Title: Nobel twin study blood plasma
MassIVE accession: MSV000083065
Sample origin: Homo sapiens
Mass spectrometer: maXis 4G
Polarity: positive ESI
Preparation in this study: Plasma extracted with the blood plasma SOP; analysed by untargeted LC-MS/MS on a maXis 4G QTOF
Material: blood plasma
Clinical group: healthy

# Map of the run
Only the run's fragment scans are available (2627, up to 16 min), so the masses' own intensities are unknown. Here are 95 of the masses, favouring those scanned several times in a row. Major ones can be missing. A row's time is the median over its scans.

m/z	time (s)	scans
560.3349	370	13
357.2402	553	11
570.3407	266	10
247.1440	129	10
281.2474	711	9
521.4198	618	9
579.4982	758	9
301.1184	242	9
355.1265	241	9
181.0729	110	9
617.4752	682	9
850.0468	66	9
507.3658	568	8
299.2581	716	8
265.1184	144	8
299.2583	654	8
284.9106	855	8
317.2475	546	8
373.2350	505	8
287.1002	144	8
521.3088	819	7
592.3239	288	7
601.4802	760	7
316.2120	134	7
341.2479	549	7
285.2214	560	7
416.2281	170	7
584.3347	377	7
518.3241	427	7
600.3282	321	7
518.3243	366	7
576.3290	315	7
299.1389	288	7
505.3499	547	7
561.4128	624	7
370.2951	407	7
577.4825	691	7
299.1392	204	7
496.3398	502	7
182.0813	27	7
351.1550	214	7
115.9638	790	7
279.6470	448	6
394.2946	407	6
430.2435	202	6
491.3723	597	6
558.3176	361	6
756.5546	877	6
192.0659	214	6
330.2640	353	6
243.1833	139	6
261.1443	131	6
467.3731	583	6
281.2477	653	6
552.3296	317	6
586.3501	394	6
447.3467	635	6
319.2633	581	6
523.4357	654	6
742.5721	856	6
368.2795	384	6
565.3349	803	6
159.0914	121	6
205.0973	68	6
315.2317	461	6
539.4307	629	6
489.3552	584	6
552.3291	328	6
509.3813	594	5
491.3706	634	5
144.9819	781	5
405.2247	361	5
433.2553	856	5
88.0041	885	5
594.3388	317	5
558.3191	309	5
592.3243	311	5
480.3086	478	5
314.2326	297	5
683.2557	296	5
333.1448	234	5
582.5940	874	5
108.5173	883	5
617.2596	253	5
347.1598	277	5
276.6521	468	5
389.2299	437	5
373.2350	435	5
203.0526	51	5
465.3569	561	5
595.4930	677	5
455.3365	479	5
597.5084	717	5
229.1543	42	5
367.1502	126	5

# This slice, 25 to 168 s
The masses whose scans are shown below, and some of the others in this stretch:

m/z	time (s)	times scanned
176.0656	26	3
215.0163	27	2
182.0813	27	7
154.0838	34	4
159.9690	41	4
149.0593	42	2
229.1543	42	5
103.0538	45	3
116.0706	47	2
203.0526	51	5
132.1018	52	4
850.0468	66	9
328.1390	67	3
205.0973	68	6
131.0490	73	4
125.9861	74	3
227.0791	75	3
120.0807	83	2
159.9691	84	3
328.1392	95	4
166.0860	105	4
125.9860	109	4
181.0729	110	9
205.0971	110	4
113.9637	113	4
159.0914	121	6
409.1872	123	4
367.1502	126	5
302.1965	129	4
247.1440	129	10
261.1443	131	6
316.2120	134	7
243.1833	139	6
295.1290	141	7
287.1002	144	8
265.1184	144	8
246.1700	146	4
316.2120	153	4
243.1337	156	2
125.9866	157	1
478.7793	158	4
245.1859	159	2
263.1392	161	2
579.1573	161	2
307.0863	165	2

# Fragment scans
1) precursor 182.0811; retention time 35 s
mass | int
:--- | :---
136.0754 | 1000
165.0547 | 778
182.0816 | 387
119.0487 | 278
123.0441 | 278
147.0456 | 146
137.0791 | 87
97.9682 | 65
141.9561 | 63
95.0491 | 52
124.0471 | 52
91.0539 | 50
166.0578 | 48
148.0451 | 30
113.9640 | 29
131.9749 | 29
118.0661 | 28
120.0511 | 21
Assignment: The ion is C9H12NO3+. (p = 1.00) Likely class: Carboxylic acids and derivatives.

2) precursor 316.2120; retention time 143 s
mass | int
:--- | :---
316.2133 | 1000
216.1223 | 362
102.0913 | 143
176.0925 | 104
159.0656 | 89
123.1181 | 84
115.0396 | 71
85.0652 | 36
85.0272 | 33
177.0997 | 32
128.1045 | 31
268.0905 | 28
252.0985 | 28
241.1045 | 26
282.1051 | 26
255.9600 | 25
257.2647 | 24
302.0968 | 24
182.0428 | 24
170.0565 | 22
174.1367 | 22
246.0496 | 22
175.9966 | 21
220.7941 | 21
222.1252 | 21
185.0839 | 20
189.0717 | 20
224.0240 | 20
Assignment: Likely formula C16H29NO5 ([M+H]+, ion C16H30NO5+). (p = 0.81).
Candidates for C16H29NO5 [M+H]+, with the chance of each:
COC(=O)CCC(=O)OCCN1C(C)(C)CC(O)CC1(C)C, p=43%
C=C(CC(=O)OC)OOCCN1C(C)(C)CC(O)CC1(C)C, p=10%
something else, p=47%

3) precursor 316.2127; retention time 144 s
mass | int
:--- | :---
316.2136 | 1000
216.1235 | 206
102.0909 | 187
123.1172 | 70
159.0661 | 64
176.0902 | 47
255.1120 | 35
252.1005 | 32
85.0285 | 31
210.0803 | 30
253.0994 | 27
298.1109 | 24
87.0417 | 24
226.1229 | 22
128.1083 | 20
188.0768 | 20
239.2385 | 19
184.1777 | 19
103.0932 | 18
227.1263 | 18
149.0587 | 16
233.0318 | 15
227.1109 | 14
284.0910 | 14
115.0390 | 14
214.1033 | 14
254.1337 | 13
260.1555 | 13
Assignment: Small ions: 159.0661 C8H7N4+, 123.1172 C9H15+, 115.0390 C5H7O3+, 102.0909 C5H12NO+, 85.0285 C4H5O2+.

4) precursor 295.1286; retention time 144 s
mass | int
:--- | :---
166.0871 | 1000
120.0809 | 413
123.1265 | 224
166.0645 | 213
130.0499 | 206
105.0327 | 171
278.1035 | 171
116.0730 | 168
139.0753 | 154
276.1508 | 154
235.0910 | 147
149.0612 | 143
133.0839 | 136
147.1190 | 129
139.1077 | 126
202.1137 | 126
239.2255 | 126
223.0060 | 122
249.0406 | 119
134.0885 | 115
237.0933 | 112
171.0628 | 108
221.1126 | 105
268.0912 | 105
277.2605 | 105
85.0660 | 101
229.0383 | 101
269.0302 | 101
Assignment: The ion is C14H19N2O5+.

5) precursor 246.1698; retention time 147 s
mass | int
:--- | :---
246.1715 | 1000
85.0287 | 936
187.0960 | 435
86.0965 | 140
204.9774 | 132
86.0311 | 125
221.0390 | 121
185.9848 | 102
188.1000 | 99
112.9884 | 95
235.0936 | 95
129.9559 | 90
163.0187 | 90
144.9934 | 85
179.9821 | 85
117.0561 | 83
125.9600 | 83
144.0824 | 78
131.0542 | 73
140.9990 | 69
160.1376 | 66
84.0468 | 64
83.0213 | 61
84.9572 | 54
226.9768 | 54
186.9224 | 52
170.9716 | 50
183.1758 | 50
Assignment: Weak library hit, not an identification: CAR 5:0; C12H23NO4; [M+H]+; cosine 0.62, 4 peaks. Ranked ion formulas (unconfirmed): C12H24NO4+ 0.12. Neutral losses: C3H9N to 187.0960. Small ions: 86.0965 C5H12N+, 85.0287 C4H5O2+.

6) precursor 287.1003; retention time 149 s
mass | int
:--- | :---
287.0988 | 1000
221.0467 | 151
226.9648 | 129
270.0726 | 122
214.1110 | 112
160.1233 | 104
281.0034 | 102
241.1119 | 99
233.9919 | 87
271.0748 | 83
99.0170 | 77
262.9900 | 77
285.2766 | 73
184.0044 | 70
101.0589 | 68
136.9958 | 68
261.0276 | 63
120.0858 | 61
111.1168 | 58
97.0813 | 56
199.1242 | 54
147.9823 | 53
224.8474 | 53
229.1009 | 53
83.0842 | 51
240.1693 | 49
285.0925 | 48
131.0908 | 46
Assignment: Ion formula probably C13H16N2NaO4+. This scan alone may not settle the call.

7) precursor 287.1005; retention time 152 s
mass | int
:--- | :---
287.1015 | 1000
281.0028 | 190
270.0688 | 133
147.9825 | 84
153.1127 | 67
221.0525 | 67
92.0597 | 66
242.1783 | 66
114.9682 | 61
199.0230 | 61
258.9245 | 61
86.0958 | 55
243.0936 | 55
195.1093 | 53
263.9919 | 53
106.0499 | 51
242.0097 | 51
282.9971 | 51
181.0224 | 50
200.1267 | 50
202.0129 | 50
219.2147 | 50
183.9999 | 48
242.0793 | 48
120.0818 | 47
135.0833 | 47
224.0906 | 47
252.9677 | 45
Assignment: The ion is C13H16N2NaO4+. This scan alone may not settle the call.

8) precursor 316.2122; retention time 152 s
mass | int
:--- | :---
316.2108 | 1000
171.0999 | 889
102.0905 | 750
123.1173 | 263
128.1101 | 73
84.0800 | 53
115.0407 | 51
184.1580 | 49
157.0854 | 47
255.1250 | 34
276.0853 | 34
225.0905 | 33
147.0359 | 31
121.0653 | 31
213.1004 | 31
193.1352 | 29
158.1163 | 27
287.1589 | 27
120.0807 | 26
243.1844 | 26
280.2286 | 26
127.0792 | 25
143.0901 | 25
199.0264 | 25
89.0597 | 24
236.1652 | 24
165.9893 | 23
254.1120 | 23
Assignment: Likely formula C16H29NO5 ([M+H]+, ion C16H30NO5+). This scan alone may not settle the call. (p = 0.74).
Candidates for C16H29NO5 [M+H]+, with the chance of each:
COC(=O)CCC(=O)OCCN1C(C)(C)CC(O)CC1(C)C, p=16%
something else, p=84%

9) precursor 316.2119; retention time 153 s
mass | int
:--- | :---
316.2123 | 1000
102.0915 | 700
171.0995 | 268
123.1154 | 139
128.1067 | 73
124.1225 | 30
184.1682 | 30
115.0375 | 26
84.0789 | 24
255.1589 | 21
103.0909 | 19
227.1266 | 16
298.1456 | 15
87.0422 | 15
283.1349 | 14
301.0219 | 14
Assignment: Likely formula C16H29NO5 ([M+H]+, ion C16H30NO5+). This scan alone may not settle the call. (p = 0.74).
Candidates for C16H29NO5 [M+H]+, with the chance of each:
COC(=O)CCC(=O)OCCN1C(C)(C)CC(O)CC1(C)C, p=16%
something else, p=84%

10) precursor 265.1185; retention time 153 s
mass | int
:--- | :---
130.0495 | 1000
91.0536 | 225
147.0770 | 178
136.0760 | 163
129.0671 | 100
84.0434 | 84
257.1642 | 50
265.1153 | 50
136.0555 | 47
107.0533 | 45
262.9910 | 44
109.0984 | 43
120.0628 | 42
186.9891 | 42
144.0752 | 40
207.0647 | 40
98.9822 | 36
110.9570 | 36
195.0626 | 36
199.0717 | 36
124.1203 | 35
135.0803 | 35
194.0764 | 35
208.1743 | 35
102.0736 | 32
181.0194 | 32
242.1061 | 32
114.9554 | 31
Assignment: [M+H]+ of C13H16N2O4; best candidate, uncertain: Phenylacetylglutamine, NC(=O)CCC(NC(=O)Cc1ccccc1)C(=O)O. (p = 0.52). Likely class: Carboxylic acids and derivatives. This scan alone may not settle the call.
Candidates for C13H16N2O4 [M+H]+, with the chance of each:
Phenylacetylglutamine, NC(=O)CCC(NC(=O)Cc1ccccc1)C(=O)O, p=52%
something else, p=48%

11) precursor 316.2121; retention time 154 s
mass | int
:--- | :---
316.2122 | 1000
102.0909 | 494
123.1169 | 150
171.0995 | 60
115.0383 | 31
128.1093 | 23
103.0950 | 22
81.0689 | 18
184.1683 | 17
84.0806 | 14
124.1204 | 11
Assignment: Likely formula C16H29NO5 ([M+H]+, ion C16H30NO5+). (p = 0.91). Likely class: Fatty Acyls.
Candidates for C16H29NO5 [M+H]+, with the chance of each:
COC(=O)CCC(=O)OCCN1C(C)(C)CC(O)CC1(C)C, p=10%
CC1(C)CC(OC(=O)CCCC(=O)O)CC(C)(C)N1CCO (in silico), p=3%
COC(=O)CCC(=O)OC1CC(C)(C)N(CCO)C(C)(C)C1 (in silico), p=3%
something else, p=84%

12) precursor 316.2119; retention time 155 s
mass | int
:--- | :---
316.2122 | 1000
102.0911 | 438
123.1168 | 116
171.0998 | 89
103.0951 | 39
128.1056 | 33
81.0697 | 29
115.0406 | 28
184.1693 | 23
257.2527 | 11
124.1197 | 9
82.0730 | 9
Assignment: Likely formula C16H29NO5 ([M+H]+, ion C16H30NO5+). This scan alone may not settle the call. (p = 0.74).
Candidates for C16H29NO5 [M+H]+, with the chance of each:
COC(=O)CCC(=O)OCCN1C(C)(C)CC(O)CC1(C)C, p=16%
something else, p=84%

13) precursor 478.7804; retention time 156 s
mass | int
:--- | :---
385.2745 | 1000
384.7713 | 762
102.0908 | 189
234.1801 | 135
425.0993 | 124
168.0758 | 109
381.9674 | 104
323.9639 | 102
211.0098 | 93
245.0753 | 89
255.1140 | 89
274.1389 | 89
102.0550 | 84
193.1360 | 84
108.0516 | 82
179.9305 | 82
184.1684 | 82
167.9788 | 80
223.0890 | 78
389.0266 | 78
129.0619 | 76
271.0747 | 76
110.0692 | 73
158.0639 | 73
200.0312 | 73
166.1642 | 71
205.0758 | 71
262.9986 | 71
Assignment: Small ions: 102.0908 C5H12NO+, 102.0550 C4H8NO2+.

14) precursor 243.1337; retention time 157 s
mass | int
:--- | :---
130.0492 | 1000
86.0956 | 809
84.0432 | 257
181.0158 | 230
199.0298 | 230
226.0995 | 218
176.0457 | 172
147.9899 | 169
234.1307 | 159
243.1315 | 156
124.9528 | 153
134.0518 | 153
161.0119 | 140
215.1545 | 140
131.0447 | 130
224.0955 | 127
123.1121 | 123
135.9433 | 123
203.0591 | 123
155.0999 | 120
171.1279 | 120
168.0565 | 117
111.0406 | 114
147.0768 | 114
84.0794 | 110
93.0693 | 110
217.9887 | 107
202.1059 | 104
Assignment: Assigned ions: 147.0768 C5H11N2O3+, 131.0447 C4H7N2O3+, 130.0492 C5H8NO3+, 93.0693 C7H9+, 86.0956 C5H12N+. The ion is C11H19N2O4+.

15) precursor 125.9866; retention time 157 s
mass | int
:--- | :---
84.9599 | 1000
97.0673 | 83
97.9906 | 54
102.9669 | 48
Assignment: Likely inorganic or metal-containing ion. (p = 0.80)

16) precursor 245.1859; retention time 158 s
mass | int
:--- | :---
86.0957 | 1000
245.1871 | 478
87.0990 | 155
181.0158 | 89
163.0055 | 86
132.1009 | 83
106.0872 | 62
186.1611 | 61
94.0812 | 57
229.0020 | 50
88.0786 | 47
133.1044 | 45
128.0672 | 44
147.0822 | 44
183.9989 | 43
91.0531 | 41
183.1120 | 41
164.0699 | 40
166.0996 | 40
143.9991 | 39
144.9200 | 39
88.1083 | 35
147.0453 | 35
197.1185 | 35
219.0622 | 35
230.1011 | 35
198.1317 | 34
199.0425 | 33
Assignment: Likely formula C12H24N2O3 ([M+H]+, ion C12H25N2O3+). (p = 0.95).
Candidates for C12H24N2O3 [M+H]+, with the chance of each:
Leucylleucine, CC(C)CC(N)C(=O)NC(CC(C)C)C(=O)O, p=26%
H-Leu-Ile-OH, CCC(C)C(NC(=O)C(N)CC(C)C)C(=O)O, p=8%
H-Ile-Leu-OH, CCC(C)C(N)C(=O)NC(CC(C)C)C(=O)O, p=3%
something else, p=63%

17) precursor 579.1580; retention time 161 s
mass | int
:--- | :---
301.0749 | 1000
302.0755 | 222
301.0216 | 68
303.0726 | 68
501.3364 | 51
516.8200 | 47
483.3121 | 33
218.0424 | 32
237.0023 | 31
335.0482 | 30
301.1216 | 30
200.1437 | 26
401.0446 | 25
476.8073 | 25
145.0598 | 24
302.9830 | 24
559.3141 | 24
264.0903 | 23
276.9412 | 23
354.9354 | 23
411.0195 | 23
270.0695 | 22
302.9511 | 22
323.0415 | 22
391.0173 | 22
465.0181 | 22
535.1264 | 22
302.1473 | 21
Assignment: Ranked ion formulas (unconfirmed): C27H28N2NaO11+ 0.22.

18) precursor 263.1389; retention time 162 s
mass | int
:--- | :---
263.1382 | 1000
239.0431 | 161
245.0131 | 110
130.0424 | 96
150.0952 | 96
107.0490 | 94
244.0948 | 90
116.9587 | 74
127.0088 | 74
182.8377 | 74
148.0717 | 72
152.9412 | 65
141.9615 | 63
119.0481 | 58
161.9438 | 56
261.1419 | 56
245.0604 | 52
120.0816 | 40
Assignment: Ion formula probably C14H19N2O3+. This scan alone may not settle the call.

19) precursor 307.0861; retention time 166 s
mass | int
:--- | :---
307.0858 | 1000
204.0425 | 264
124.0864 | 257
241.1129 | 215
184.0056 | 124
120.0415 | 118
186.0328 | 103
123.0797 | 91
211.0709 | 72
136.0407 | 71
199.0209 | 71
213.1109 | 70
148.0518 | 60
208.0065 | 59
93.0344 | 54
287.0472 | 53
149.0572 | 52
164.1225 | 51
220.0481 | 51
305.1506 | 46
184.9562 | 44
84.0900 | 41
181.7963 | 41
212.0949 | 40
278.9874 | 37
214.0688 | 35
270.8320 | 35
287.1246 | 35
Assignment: Likely formula C13H14N4O3S ([M+H]+, ion C13H15N4O3S+). (p = 0.95). Likely class: Benzene and substituted derivatives.
Candidates for C13H14N4O3S [M+H]+, with the chance of each:
Cc1cc(C)nc(NS(=O)(=O)c2ccc(NC=O)cc2)n1, p=15%
C=Nc1ccc(S(=O)(=O)Nc2nc(C)cc(C)n2)cc1O (in silico), p=11%
CC(=O)Nc1ccc(S(=O)(=O)Nc2nccc(C)n2)cc1, p=5%
C=Nc1ccc(S(=O)(=O)Nc2nc(C)cc(C)n2)c(O)c1 (in silico), p=4%
formylsulfamethin, Cc1cc(NS(=O)(=O)c2ccc(NC=O)cc2)nc(C)n1, p=3%
something else, p=62%

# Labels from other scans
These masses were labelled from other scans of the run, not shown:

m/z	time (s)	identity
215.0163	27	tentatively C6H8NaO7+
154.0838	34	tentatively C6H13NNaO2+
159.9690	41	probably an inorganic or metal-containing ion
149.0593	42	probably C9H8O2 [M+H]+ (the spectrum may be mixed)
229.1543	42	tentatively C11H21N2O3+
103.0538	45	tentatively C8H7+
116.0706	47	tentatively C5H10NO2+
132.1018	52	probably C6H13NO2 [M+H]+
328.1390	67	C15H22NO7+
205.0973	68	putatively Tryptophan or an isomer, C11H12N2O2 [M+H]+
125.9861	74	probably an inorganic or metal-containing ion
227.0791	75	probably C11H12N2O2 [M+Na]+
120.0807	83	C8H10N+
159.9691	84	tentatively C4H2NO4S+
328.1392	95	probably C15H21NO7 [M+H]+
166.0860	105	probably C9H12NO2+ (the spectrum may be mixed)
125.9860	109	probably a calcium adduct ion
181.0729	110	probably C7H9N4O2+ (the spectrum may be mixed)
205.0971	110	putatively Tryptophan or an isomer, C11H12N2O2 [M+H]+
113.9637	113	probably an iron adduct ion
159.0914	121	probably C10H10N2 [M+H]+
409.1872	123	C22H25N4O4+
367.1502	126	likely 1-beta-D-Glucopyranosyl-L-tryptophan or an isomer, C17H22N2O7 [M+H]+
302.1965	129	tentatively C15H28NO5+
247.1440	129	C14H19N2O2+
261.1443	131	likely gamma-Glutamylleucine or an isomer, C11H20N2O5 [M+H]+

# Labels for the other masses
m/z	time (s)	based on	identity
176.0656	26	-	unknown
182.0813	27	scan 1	C9H12NO3+
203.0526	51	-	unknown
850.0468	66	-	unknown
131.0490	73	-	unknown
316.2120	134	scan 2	probably C16H29NO5 [M+H]+
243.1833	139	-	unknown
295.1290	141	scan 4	probably C14H19N2O5+
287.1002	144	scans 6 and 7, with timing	probably [M+Na]+ of the molecule that gives 265.1184 (tentatively Phenylacetylglutamine)
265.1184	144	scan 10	tentatively Phenylacetylglutamine, C13H16N2O4 [M+H]+
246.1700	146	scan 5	unknown
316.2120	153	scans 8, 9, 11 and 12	probably C16H29NO5 [M+H]+
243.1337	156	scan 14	probably C11H19N2O4+
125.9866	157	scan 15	probably an inorganic or metal-containing ion
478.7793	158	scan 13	unknown
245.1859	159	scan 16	probably C12H24N2O3 [M+H]+
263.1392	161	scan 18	tentatively C14H19N2O3+
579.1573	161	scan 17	unknown
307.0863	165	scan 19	probably C13H14N4O3S [M+H]+

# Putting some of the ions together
- At 144 s, 2 masses probably come from one molecule, tentatively Phenylacetylglutamine (C13H16N2O4): 265.1184 [M+H]+ and 287.1002 [M+Na]+.